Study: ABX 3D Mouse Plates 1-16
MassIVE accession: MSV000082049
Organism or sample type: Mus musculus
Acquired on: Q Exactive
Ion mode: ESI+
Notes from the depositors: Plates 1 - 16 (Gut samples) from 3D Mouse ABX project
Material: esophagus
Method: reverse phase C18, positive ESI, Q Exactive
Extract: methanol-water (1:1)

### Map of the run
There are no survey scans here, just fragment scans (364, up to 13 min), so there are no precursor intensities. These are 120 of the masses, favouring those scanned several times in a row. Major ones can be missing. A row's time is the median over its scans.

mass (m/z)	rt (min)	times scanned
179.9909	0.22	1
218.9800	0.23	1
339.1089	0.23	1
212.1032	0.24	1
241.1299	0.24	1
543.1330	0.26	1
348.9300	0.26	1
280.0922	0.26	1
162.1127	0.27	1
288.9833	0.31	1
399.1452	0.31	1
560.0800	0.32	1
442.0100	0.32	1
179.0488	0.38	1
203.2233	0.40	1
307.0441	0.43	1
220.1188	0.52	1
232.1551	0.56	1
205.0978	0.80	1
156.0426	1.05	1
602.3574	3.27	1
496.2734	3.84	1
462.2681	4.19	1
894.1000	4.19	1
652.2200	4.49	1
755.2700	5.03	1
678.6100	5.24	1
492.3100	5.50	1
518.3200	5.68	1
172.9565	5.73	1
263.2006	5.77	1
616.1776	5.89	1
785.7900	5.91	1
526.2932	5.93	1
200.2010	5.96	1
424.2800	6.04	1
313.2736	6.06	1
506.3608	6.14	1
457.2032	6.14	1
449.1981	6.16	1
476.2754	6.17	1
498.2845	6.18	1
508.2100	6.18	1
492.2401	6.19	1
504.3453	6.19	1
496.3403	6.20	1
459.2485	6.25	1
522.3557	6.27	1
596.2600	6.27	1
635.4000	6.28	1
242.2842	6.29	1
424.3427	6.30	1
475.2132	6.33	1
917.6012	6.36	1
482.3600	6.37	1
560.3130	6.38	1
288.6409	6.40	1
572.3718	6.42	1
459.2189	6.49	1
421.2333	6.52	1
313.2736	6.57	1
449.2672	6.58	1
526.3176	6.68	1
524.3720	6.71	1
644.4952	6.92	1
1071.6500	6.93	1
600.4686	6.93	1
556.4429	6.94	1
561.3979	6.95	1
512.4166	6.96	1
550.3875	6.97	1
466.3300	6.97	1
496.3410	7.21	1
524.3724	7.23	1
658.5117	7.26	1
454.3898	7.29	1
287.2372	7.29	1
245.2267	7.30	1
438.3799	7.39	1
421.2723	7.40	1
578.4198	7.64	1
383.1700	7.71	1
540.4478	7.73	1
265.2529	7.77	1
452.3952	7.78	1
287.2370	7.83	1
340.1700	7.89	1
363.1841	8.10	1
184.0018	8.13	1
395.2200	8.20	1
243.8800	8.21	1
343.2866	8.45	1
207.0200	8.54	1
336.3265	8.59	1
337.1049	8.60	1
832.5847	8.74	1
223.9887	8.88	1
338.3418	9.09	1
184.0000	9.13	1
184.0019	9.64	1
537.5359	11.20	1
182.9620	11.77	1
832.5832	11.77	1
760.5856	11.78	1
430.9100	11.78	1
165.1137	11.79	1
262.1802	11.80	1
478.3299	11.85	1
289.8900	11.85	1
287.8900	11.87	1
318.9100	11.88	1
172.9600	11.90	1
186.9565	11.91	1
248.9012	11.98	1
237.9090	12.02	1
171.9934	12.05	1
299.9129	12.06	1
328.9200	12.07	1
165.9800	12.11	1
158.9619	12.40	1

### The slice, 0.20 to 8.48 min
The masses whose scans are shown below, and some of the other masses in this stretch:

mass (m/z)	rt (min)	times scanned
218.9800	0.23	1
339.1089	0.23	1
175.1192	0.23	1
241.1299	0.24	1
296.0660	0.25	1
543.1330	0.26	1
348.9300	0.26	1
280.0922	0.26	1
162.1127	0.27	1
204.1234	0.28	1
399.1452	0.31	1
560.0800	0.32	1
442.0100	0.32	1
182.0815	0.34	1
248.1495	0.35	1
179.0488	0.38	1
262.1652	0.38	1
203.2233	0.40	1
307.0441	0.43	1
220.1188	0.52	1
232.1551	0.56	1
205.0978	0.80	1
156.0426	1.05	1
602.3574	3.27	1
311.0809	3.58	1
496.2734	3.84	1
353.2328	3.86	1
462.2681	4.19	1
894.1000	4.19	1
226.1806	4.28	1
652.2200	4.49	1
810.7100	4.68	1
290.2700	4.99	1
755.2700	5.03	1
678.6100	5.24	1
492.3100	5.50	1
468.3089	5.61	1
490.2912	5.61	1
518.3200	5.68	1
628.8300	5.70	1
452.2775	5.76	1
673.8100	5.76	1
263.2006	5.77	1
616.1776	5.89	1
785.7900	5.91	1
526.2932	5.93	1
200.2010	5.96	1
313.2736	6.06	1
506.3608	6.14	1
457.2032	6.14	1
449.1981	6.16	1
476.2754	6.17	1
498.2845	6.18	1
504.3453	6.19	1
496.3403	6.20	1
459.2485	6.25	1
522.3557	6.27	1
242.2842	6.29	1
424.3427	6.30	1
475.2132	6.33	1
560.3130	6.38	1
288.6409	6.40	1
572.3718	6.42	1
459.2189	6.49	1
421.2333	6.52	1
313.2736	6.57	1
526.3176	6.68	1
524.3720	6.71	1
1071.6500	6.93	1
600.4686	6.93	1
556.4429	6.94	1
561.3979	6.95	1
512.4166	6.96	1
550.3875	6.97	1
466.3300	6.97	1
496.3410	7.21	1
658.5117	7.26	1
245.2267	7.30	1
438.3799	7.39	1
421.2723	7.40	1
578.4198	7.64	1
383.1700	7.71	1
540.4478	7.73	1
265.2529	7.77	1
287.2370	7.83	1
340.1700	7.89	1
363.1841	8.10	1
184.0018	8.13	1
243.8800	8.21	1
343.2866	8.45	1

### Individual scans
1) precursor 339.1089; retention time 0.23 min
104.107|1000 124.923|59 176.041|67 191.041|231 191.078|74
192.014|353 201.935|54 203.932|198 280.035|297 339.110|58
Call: Precursor loses C3H9N to 280.035. Fragments with one fitting formula: 104.107 C5H14NO+. Possible markers: 104.107 (choline).

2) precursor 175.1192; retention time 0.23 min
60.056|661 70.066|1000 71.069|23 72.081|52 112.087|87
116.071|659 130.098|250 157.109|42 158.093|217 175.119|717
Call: Neutral formula C6H14N4O2 ([M+H]+); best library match Arginine, SMILES N=C(N)NCCCC(N)C(=O)O. Compound class: Organic acids and derivatives / Carboxylic acids and derivatives.
Fragment ions: m/z 175.119 C6H15N4O2+ (precursor) | m/z 158.093 C6H12N3O2+ loss of NH3 | m/z 157.109 C6H13N4O+ loss of H2O | m/z 130.098 C5H12N3O+ loss of CH3NO | m/z 116.071 C5H10NO2+ from *CCCC(N)C(=O)O | m/z 112.087 C5H10N3+ loss of CH5NO2 | m/z 72.081 C4H10N+ | m/z 70.066 C4H8N+

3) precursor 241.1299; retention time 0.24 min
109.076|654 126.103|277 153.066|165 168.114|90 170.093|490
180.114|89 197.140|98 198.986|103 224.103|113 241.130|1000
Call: Level 2: Anserine | C10H16N4O3 | [M+H]+ | Cn1cncc1CC(NC(=O)CCN)C(=O)O A positional isomer or stereoisomer could give the same spectrum. Belongs to Organic acids and derivatives / Peptidomimetics.
Fragment ions: m/z 241.130 C10H17N4O3+ (precursor) | m/z 224.103 C10H14N3O3+ loss of NH3 | m/z 197.140 C9H17N4O+ loss of CO2 | m/z 180.114 C9H14N3O+ loss of CH3NO2 | m/z 170.093 C7H12N3O2+ from *NC(Cc1cncn1C)C(=O)O | m/z 168.114 C8H14N3O+ loss of C2H3NO2 | m/z 153.066 C7H9N2O2+ from *C(Cc1cncn1C)C(=O)O | m/z 126.103 C6H12N3+ | m/z 109.076 C6H9N2+

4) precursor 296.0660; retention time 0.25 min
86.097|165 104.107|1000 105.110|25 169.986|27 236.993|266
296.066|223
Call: C8H20NO6P, seen as [M+K]+; assigned to Glycero-3-phosphocholine, C[N+](C)(C)CCOP(=O)([O-])OCC(O)CO. Likely class: Glycerophospholipids.
Fragment ions: m/z 296.066 C8H20KNO6P+ (precursor) | m/z 236.993 C5H11KO6P+ from *CCOP(=O)([O-])OCC(O)CO | m/z 104.107 C5H14NO+ choline | m/z 86.097 C5H12N+
Candidates for C8H20NO6P [M+K]+, with the chance of each: Glycero-3-phosphocholine, C[N+](C)(C)CCOP(=O)([O-])OCC(O)CO, p=0.95 | not listed, p=0.05

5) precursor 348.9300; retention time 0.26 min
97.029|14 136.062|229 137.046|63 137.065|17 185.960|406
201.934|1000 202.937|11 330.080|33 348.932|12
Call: Reads as inorganic or metal-containing ion.

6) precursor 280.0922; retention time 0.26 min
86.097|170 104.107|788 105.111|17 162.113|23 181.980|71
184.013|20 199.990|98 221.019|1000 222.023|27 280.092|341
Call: Elutes with scan 4, and the two masses fit one molecule, C8H20NO6P, as [M+K]+ there and [M+Na]+ here. C8H20NO6P, seen as [M+Na]+; assigned to Glycero-3-phosphocholine, C[N+](C)(C)CCOP(=O)([O-])OCC(O)CO. Likely class: Glycerophospholipids.
Fragment ions: m/z 280.092 C8H20NNaO6P+ (precursor) | m/z 221.019 C5H11NaO6P+ from *CCOP(=O)([O-])OCC(O)CO | m/z 104.107 C5H14NO+ choline | m/z 86.097 C5H12N+
Candidates for C8H20NO6P [M+Na]+, with the chance of each: Glycero-3-phosphocholine, C[N+](C)(C)CCOP(=O)([O-])OCC(O)CO, p=0.97 | not listed, p=0.03

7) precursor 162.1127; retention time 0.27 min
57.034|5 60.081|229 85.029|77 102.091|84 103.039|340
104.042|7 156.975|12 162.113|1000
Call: Ion formula C7H16NO3+; adduct and structure open.
Fragment ions: m/z 162.113 C7H16NO3+ (precursor) | m/z 103.039 C4H7O3+ loss of C3H9N | m/z 102.091 C5H12NO+ loss of C2H4O2 | m/z 85.029 C4H5O2+ | m/z 60.081 C3H10N+

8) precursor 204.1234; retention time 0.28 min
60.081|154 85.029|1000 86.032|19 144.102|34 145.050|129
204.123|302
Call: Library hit: Acetylcarnitine; C9H18NO4; [M]+; C(=O)(O)CC(C[N+](C)(C)C)OC(C)=O. Shorthand CAR 2:0. Belongs to Fatty Acyls.
Fragment ions: m/z 204.123 C9H18NO4+ (precursor) | m/z 145.050 C6H9O4+ from *CC(CC(=O)O)OC(C)=O | m/z 144.102 C7H14NO2+ loss of C2H4O2 | m/z 85.029 C4H5O2+ acylcarnitine marker | m/z 60.081 C3H10N+ protonated trimethylamine

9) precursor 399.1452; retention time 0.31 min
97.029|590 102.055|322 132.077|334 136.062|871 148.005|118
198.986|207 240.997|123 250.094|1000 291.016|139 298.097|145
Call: Formula C15H22N6O5S, ion [M+H]+. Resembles S-adenosyl-L-methionine (C[S+](CCC(N)C(=O)[O-])CC1OC(n2cnc3c(N)ncnc32)C(O)C1O) but not peak for peak; possibly an isomer. Class: Nucleosides, nucleotides, and analogues > 5-deoxyribonucleosides.
Fragment ions: m/z 298.097 C11H16N5O3S+ | m/z 250.094 C10H12N5O3+ | m/z 136.062 C5H6N5+ | m/z 102.055 C4H8NO2+ | m/z 97.029 C5H5O2+

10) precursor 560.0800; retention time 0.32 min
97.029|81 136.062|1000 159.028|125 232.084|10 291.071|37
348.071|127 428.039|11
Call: [M+H]+ of C15H23N5O14P2: Adenosine 5'-diphosphoribose, Nc1ncnc2c1ncn2C1OC(COP(=O)(O)OP(=O)(O)OCC(O)C(O)C(O)C=O)C(O)C1O, or an isomer much like it. Likely class: Purine nucleotides.
Fragment ions: m/z 348.071 C10H15N5O7P+ | m/z 136.062 C5H6N5+ | m/z 97.029 C5H5O2+
Candidates for C15H23N5O14P2 [M+H]+, with the chance of each: Adenosine 5'-diphosphoribose, Nc1ncnc2c1ncn2C1OC(COP(=O)(O)OP(=O)(O)OCC2OC(O)C(O)C2O)C(O)C1O, p=0.13 | not listed, p=0.87

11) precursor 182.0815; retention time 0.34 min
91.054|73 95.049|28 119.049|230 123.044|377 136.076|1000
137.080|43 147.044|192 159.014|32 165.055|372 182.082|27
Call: Tyrosine, C9H11NO3, [M+H]+, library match (level 2). SMILES NC(Cc1ccc(O)cc1)C(=O)O. Compound class: Organic acids and derivatives > Carboxylic acids and derivatives.
Fragment ions: m/z 182.082 C9H12NO3+ (precursor) | m/z 165.055 C9H9O3+ loss of NH3 | m/z 147.044 C9H7O2+ loss of H2O + NH3 | m/z 136.076 C8H10NO+ loss of CH2O2 | m/z 123.044 C7H7O2+ loss of C2H5NO | m/z 119.049 C8H7O+ loss of CH5NO2 | m/z 95.049 C6H7O+ loss of C3H5NO2 | m/z 91.054 C7H7+ loss of C2H5NO3

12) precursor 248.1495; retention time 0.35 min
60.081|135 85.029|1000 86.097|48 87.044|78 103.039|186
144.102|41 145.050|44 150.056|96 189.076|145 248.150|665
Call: CAR 4:0;O, C11H21NO5, [M+H]+ (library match). (acylcarnitine).
Fragment ions: m/z 248.150 C11H22NO5+ (precursor) | m/z 189.076 C8H13O5+ loss of C3H9N | m/z 144.102 C7H14NO2+ | m/z 103.039 C4H7O3+ | m/z 85.029 C4H5O2+ | m/z 60.081 C3H10N+

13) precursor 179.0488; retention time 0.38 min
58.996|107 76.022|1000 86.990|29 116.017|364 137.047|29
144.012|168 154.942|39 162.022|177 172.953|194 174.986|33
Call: Tentative: Cys-gly (C5H10N2O3S, [M+H]+), NC(CS)C(O)=NCC(=O)O, or a close isomer. Belongs to Organic acids and derivatives > Carboxylic acids and derivatives.
Fragment ions: m/z 162.022 C5H8NO3S+ loss of NH3 | m/z 144.012 C5H6NO2S+ loss of H2O + NH3 | m/z 116.017 C4H6NOS+ loss of CH5NO2 | m/z 86.990 C3H3OS+ loss of C2H8N2O2 | m/z 76.022 C2H6NS+ | m/z 58.996 C2H3S+

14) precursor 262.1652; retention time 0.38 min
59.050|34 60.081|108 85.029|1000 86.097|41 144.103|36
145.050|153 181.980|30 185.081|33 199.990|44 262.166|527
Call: [M+H]+ of CAR 5:0;O, C12H23NO5 (rule-based lipid annotation). The places of the oxygens and of any double bond are not determined.
Fragment ions: m/z 262.166 C12H24NO5+ (precursor) | m/z 145.050 C6H9O4+ | m/z 86.097 C5H12N+ | m/z 85.029 C4H5O2+ | m/z 60.081 C3H10N+

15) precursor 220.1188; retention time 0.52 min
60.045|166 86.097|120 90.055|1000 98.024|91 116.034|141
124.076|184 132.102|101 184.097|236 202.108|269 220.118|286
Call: pantothenic acid, C9H17NO5, [M+H]+, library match (level 2). SMILES CC(C)(CO)C(O)C(=O)NCCC(=O)O. (Organic oxygen compounds > Organooxygen compounds).
Fragment ions: m/z 220.118 C9H18NO5+ (precursor) | m/z 202.108 C9H16NO4+ loss of H2O | m/z 184.097 C9H14NO3+ loss of 2 H2O | m/z 124.076 C7H10NO+ | m/z 116.034 C4H6NO3+ from *C(=O)NCCC(=O)O | m/z 98.024 C4H4NO2+ | m/z 90.055 C3H8NO2+ | m/z 86.097 C5H12N+

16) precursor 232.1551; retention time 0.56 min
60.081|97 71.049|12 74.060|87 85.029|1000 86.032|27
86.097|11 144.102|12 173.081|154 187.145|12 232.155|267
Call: C11H22NO4, seen as [M]+: CAR 4:0. The spectrum gives chain length, not branching or attachment site. Class: acylcarnitine.
Fragment ions: m/z 232.155 C11H22NO4+ (precursor) | m/z 173.081 C8H13O4+ loss of C3H9N | m/z 144.102 C7H14NO2+ loss of C4H8O2 | m/z 85.029 C4H5O2+ | m/z 71.049 C4H7O+ | m/z 60.081 C3H10N+

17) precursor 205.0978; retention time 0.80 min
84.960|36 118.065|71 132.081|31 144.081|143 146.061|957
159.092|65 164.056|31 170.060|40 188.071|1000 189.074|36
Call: Level 2: Tryptophan | C11H12N2O2 | [M+H]+ | NC(Cc1c[nH]c2ccccc12)C(=O)O The spectrum does not separate it from O=C(O)CNCc1c[nH]c2ccccc12. Belongs to Indoles and derivatives.
Fragment ions: m/z 188.071 C11H10NO2+ loss of NH3 | m/z 170.060 C11H8NO+ loss of H2O + NH3 | m/z 159.092 C10H11N2+ loss of CH2O2 | m/z 146.061 C9H8NO+ loss of C2H5NO | m/z 144.081 C10H10N+ loss of CH3NO2 | m/z 132.081 C9H10N+ loss of C2H3NO2 | m/z 118.065 C8H8N+ loss of C3H5NO2

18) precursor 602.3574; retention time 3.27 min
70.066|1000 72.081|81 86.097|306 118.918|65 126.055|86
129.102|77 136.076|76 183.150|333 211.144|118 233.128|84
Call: Ion formula C31H48N5O7+; adduct and structure open. Likely class: Polypeptides.
Fragment ions: m/z 233.128 C13H17N2O2+ | m/z 211.144 C11H19N2O2+ | m/z 183.150 C10H19N2O+ | m/z 136.076 C8H10NO+ | m/z 129.102 C6H13N2O+ | m/z 126.055 C6H8NO2+ | m/z 86.097 C5H12N+ | m/z 72.081 C4H10N+ | m/z 70.066 C4H8N+

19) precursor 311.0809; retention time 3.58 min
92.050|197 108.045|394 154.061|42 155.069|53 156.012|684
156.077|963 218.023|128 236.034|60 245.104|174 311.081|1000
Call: Neutral formula C12H14N4O4S ([M+H]+); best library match Sulfadimethoxine, SMILES COc1cc(NS(=O)(=O)c2ccc(N)cc2)nc(OC)n1. Alternative with the same formula: Sulfadoxine (COc1ncnc(NS(=O)(=O)c2ccc(N)cc2)c1OC). Compound class: Benzenoids > Benzene and substituted derivatives.
Fragment ions: m/z 311.081 C12H15N4O4S+ (precursor) | m/z 245.104 C12H13N4O2+ loss of H2O2S | m/z 218.023 C6H8N3O4S+ loss of C6H7N | m/z 156.077 C6H10N3O2+ | m/z 156.012 C6H6NO2S+ | m/z 154.061 C6H8N3O2+ | m/z 108.045 C6H6NO+ | m/z 92.050 C6H6N+

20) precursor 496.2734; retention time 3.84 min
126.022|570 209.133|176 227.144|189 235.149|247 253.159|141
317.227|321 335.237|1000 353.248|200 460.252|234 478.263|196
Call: Ion formula C26H42NO6S+; adduct and structure open. Likely class: Steroids and steroid derivatives.
Fragment ions: m/z 478.263 C26H40NO5S+ loss of H2O | m/z 460.252 C26H38NO4S+ loss of 2 H2O | m/z 353.248 C24H33O2+ | m/z 335.237 C24H31O+ | m/z 317.227 C24H29+ | m/z 253.159 C18H21O+ | m/z 235.149 C18H19+ | m/z 227.144 C16H19O+ | m/z 209.133 C16H17+ | m/z 126.022 C2H8NO3S+

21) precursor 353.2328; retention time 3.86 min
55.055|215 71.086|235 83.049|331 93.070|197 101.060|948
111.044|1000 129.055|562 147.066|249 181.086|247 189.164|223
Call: Ion formula C20H33O5+; adduct and structure open.
Fragment ions: m/z 189.164 C14H21+ | m/z 181.086 C10H13O3+ | m/z 147.066 C6H11O4+ | m/z 129.055 C6H9O3+ | m/z 111.044 C6H7O2+ | m/z 101.060 C5H9O2+ | m/z 93.070 C7H9+ | m/z 83.049 C5H7O+ | m/z 71.086 C5H11+ | m/z 55.055 C4H7+

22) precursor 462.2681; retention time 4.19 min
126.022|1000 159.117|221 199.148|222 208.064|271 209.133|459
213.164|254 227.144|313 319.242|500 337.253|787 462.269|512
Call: Best ion formula, uncertain: C26H40NO4S+.
Fragment ions: m/z 462.269 C26H40NO4S+ (precursor) | m/z 337.253 C24H33O+ | m/z 319.242 C24H31+ | m/z 227.144 C16H19O+ | m/z 213.164 C16H21+ | m/z 209.133 C16H17+ | m/z 208.064 C7H14NO4S+ | m/z 199.148 C15H19+ | m/z 159.117 C12H15+ | m/z 126.022 C2H8NO3S+

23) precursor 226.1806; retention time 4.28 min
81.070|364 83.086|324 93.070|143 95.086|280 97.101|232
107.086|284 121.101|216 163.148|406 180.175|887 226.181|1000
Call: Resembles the [M+H-H2O]+ spectrum of FA 13:1;O2 (m/z 227.1642); the precursor differs by +HN -O. Ion formula C13H24NO2+. Probably O replaced by NH (such as acid to amide); the site is not known. The link is tentative.
Fragment ions: m/z 226.181 C13H24NO2+ (precursor) | m/z 180.175 C12H22N+ loss of CH2O2 | m/z 163.148 C12H19+ loss of CH5NO2 | m/z 121.101 C9H13+ | m/z 107.086 C8H11+ | m/z 97.101 C7H13+ | m/z 95.086 C7H11+ | m/z 93.070 C7H9+ | m/z 83.086 C6H11+ | m/z 81.070 C6H9+

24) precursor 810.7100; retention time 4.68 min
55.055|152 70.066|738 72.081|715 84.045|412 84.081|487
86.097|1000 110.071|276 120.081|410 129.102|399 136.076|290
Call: Fragments with one fitting formula: 136.076 C8H10NO+, 129.102 C6H13N2O+, 120.081 C8H10N+, 110.071 C5H8N3+, 86.097 C5H12N+, 84.081 C5H10N+, 84.045 C4H6NO+, 72.081 C4H10N+, 70.066 C4H8N+, 55.055 C4H7+. Possible markers: 136.076 (tyrosine immonium), 120.081 (phenylalanine immonium), 110.071 (histidine immonium).

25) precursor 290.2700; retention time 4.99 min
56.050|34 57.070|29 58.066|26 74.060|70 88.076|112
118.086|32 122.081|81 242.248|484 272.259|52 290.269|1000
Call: C16H36NO3+; most likely C16H35NO3 as [M+H]+. No structure assigned. Likely class: Organonitrogen compounds.
Fragment ions: m/z 290.269 C16H36NO3+ (precursor) | m/z 272.259 C16H34NO2+ loss of H2O | m/z 242.248 C15H32NO+ loss of CH4O2 | m/z 122.081 C4H12NO3+ | m/z 118.086 C5H12NO2+ | m/z 88.076 C4H10NO+ | m/z 74.060 C3H8NO+ | m/z 58.066 C3H8N+ | m/z 57.070 C4H9+ | m/z 56.050 C3H6N+
Candidates for C16H35NO3 [M+H]+, with the chance of each: N,N-bis(2-hydroxyethyl)dodecan-1-amine oxide, CCCCCCCCCCCC[N+]([O-])(CCO)CCO, p=0.49 | not listed, p=0.51

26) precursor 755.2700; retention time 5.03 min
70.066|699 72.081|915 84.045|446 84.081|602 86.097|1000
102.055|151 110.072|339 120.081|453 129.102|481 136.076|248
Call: Fragments with one fitting formula: 136.076 C8H10NO+, 129.102 C6H13N2O+, 120.081 C8H10N+, 110.072 C5H8N3+, 102.055 C4H8NO2+, 86.097 C5H12N+, 84.081 C5H10N+, 84.045 C4H6NO+, 72.081 C4H10N+, 70.066 C4H8N+. Possible markers: 136.076 (tyrosine immonium), 120.081 (phenylalanine immonium), 110.072 (histidine immonium).

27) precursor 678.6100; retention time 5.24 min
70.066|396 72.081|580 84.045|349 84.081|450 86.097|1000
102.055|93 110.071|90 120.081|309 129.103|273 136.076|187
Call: Fragments with one fitting formula: 136.076 C8H10NO+, 129.103 C6H13N2O+, 120.081 C8H10N+, 110.071 C5H8N3+, 102.055 C4H8NO2+, 86.097 C5H12N+, 84.081 C5H10N+, 84.045 C4H6NO+, 72.081 C4H10N+, 70.066 C4H8N+. Possible markers: 136.076 (tyrosine immonium), 120.081 (phenylalanine immonium), 86.097 (leucine or isoleucine immonium).

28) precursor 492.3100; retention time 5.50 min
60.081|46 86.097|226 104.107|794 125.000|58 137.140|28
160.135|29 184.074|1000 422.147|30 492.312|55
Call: Level 3: LPC 16:2 | C24H46NO7P | [M+H]+. Double-bond position and branching are not determined.
Fragment ions: m/z 492.312 C24H47NO7P+ (precursor) | m/z 184.074 C5H15NO4P+ | m/z 125.000 C2H6O4P+ | m/z 104.107 C5H14NO+ | m/z 86.097 C5H12N+ | m/z 60.081 C3H10N+

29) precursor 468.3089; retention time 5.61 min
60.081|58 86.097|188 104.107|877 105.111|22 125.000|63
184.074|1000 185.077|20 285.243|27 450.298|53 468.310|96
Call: Level 3: LPC 14:0 | C22H46NO7P | [M+H]+. Branching and the place of the chain on the backbone are not determined.
Fragment ions: m/z 468.310 C22H47NO7P+ (precursor) | m/z 450.298 C22H45NO6P+ loss of H2O | m/z 184.074 C5H15NO4P+ | m/z 125.000 C2H6O4P+ | m/z 104.107 C5H14NO+ | m/z 86.097 C5H12N+ | m/z 60.081 C3H10N+

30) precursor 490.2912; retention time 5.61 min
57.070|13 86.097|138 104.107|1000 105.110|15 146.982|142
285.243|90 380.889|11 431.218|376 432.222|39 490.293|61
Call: Comes out with scan 29, and the two masses fit one molecule, C22H46NO7P, as [M+H]+ there and [M+Na]+ here. [M+Na]+ of LPC 14:0, C22H46NO7P; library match, given at the level the spectrum supports. The spectrum gives chain length, not branching or attachment site. (lysophosphatidylcholine).
Fragment ions: m/z 490.293 C22H46NNaO7P+ (precursor) | m/z 431.218 C19H37NaO7P+ loss of C3H9N | m/z 285.243 C17H33O3+ | m/z 146.982 C2H5NaO4P+ | m/z 104.107 C5H14NO+ | m/z 86.097 C5H12N+

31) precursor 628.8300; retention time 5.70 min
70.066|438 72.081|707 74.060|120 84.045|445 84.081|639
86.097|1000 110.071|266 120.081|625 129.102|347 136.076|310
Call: Fragments with one fitting formula: 136.076 C8H10NO+, 129.102 C6H13N2O+, 120.081 C8H10N+, 110.071 C5H8N3+, 86.097 C5H12N+, 84.081 C5H10N+, 84.045 C4H6NO+, 74.060 C3H8NO+, 72.081 C4H10N+, 70.066 C4H8N+. Possible markers: 136.076 (tyrosine immonium), 120.081 (phenylalanine immonium), 110.071 (histidine immonium).

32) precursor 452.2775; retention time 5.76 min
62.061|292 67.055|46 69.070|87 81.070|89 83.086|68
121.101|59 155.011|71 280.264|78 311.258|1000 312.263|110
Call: Level 3: LPE 16:1 | C21H42NO7P | [M+H]+. The chain is known only by its carbons and double bonds.
Fragment ions: m/z 311.258 C19H35O3+ | m/z 280.264 C18H34NO+ | m/z 155.011 C3H8O5P+ | m/z 121.101 C9H13+ | m/z 83.086 C6H11+ | m/z 81.070 C6H9+ | m/z 69.070 C5H9+ | m/z 67.055 C5H7+ | m/z 62.061 C2H8NO+

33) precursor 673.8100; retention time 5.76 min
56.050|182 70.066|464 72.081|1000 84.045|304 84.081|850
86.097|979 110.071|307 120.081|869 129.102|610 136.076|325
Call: Fragments with one fitting formula: 136.076 C8H10NO+, 129.102 C6H13N2O+, 120.081 C8H10N+, 110.071 C5H8N3+, 86.097 C5H12N+, 84.081 C5H10N+, 84.045 C4H6NO+, 72.081 C4H10N+, 70.066 C4H8N+, 56.050 C3H6N+. Possible markers: 136.076 (tyrosine immonium), 120.081 (phenylalanine immonium), 110.071 (histidine immonium).

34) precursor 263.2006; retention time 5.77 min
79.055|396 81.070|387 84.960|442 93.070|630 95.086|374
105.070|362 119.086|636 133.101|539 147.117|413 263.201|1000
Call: Ion formula C17H27O2+; adduct and structure open.
Fragment ions: m/z 263.201 C17H27O2+ (precursor) | m/z 147.117 C11H15+ | m/z 133.101 C10H13+ | m/z 119.086 C9H11+ | m/z 105.070 C8H9+ | m/z 95.086 C7H11+ | m/z 93.070 C7H9+ | m/z 81.070 C6H9+ | m/z 79.055 C6H7+

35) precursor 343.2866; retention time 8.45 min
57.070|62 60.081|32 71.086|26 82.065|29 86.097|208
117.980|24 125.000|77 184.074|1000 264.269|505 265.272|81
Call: Fragments with one fitting formula: 86.097 C5H12N+, 57.070 C4H9+.

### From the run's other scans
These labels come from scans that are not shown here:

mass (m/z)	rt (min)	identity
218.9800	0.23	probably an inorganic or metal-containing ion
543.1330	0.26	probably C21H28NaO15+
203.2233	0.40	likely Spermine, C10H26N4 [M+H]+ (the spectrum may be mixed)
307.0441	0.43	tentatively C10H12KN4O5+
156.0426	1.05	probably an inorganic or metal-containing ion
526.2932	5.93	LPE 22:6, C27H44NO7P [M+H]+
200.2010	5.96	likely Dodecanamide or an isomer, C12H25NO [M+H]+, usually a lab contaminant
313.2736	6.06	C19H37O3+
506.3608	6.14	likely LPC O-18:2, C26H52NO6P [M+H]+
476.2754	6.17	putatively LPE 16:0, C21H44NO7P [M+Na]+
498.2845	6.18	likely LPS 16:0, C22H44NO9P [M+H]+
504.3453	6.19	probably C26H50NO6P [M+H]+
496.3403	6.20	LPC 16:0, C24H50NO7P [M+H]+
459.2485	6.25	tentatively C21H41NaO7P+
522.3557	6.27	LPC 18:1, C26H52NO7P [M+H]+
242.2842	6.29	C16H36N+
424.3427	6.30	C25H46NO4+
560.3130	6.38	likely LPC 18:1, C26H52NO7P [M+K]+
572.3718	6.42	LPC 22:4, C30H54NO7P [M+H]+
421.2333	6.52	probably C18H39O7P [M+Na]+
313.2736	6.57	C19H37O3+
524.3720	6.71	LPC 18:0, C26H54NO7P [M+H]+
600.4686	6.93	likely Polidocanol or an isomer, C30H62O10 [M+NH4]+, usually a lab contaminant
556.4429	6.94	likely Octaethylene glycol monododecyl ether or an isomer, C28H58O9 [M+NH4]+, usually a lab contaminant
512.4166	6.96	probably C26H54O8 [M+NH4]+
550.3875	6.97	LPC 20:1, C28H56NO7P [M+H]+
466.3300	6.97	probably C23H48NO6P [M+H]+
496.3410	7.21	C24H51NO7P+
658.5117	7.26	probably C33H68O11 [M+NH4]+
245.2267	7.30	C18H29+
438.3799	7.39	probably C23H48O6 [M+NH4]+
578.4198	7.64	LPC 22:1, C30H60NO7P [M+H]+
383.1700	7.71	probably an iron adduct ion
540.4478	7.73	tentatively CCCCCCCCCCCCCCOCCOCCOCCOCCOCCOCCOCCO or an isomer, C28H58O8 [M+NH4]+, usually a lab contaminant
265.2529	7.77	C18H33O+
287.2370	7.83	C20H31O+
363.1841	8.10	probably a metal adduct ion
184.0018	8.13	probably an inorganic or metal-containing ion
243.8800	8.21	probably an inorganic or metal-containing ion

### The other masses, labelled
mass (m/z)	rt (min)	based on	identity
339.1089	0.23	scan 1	no label
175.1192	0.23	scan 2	putatively Arginine, C6H14N4O2 [M+H]+
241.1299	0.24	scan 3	putatively Anserine, C10H16N4O3 [M+H]+
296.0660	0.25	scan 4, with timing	probably [M+K]+ of the molecule that gives 280.0922 (Glycero-3-phosphocholine)
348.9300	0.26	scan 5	probably an inorganic or metal-containing ion
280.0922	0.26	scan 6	Glycero-3-phosphocholine, C8H20NO6P [M+Na]+
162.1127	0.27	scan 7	C7H16NO3+
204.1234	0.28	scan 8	putatively Acetylcarnitine, C9H18NO4 [M]+
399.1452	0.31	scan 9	tentatively S-adenosyl-L-methionine or an isomer, C15H22N6O5S [M+H]+
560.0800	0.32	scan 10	Adenosine 5'-diphosphoribose or an isomer, C15H23N5O14P2 [M+H]+
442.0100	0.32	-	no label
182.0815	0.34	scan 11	putatively Tyrosine, C9H11NO3 [M+H]+
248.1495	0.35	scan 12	putatively CAR 4:0;O, C11H21NO5 [M+H]+
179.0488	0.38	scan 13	tentatively Cys-gly or an isomer, C5H10N2O3S [M+H]+
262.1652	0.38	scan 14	CAR 5:0;O, C12H23NO5 [M+H]+
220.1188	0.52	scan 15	putatively pantothenic acid, C9H17NO5 [M+H]+
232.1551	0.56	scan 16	putatively CAR 4:0, C11H22NO4 [M]+
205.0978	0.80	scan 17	putatively Tryptophan or an isomer, C11H12N2O2 [M+H]+
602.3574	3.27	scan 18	C31H48N5O7+
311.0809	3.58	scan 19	putatively Sulfadimethoxine or an isomer, C12H14N4O4S [M+H]+, often an added standard
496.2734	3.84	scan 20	C26H42NO6S+
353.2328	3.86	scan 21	C20H33O5+
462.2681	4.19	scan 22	tentatively C26H40NO4S+
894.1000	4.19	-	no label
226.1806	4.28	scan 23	C13H24NO2+
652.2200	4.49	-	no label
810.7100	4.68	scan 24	no label
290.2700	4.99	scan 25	probably C16H35NO3 [M+H]+
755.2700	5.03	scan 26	no label
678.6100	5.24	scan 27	no label
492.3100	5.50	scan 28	LPC 16:2, C24H46NO7P [M+H]+
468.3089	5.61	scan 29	LPC 14:0, C22H46NO7P [M+H]+
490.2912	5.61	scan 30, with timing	probably [M+Na]+ of the molecule that gives 468.3089 (LPC 14:0)
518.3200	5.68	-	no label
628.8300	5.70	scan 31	no label
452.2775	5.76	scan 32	LPE 16:1, C21H42NO7P [M+H]+
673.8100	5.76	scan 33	no label
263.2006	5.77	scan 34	C17H27O2+
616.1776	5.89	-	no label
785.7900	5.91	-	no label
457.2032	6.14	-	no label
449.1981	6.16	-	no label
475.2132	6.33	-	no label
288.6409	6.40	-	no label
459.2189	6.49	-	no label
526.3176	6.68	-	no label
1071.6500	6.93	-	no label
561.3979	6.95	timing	probably [M+Na]+ of the molecule that gives 556.4429 (likely Octaethylene glycol monododecyl ether or an isomer), usually a lab contaminant
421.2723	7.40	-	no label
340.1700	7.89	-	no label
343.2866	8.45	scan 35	no label

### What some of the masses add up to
- At 0.26 min, 2 masses probably come from one molecule, Glycero-3-phosphocholine (C8H20NO6P): 280.0922 [M+Na]+ and 296.0660 [M+K]+.
- At 5.61 min, 2 masses probably come from one molecule, LPC 14:0 (C22H46NO7P): 468.3089 [M+H]+ and 490.2912 [M+Na]+.
- At 6.94 min, 2 masses probably come from one molecule, likely Octaethylene glycol monododecyl ether or an isomer (C28H58O9), usually a lab contaminant: 556.4429 [M+NH4]+ and 561.3979 [M+Na]+.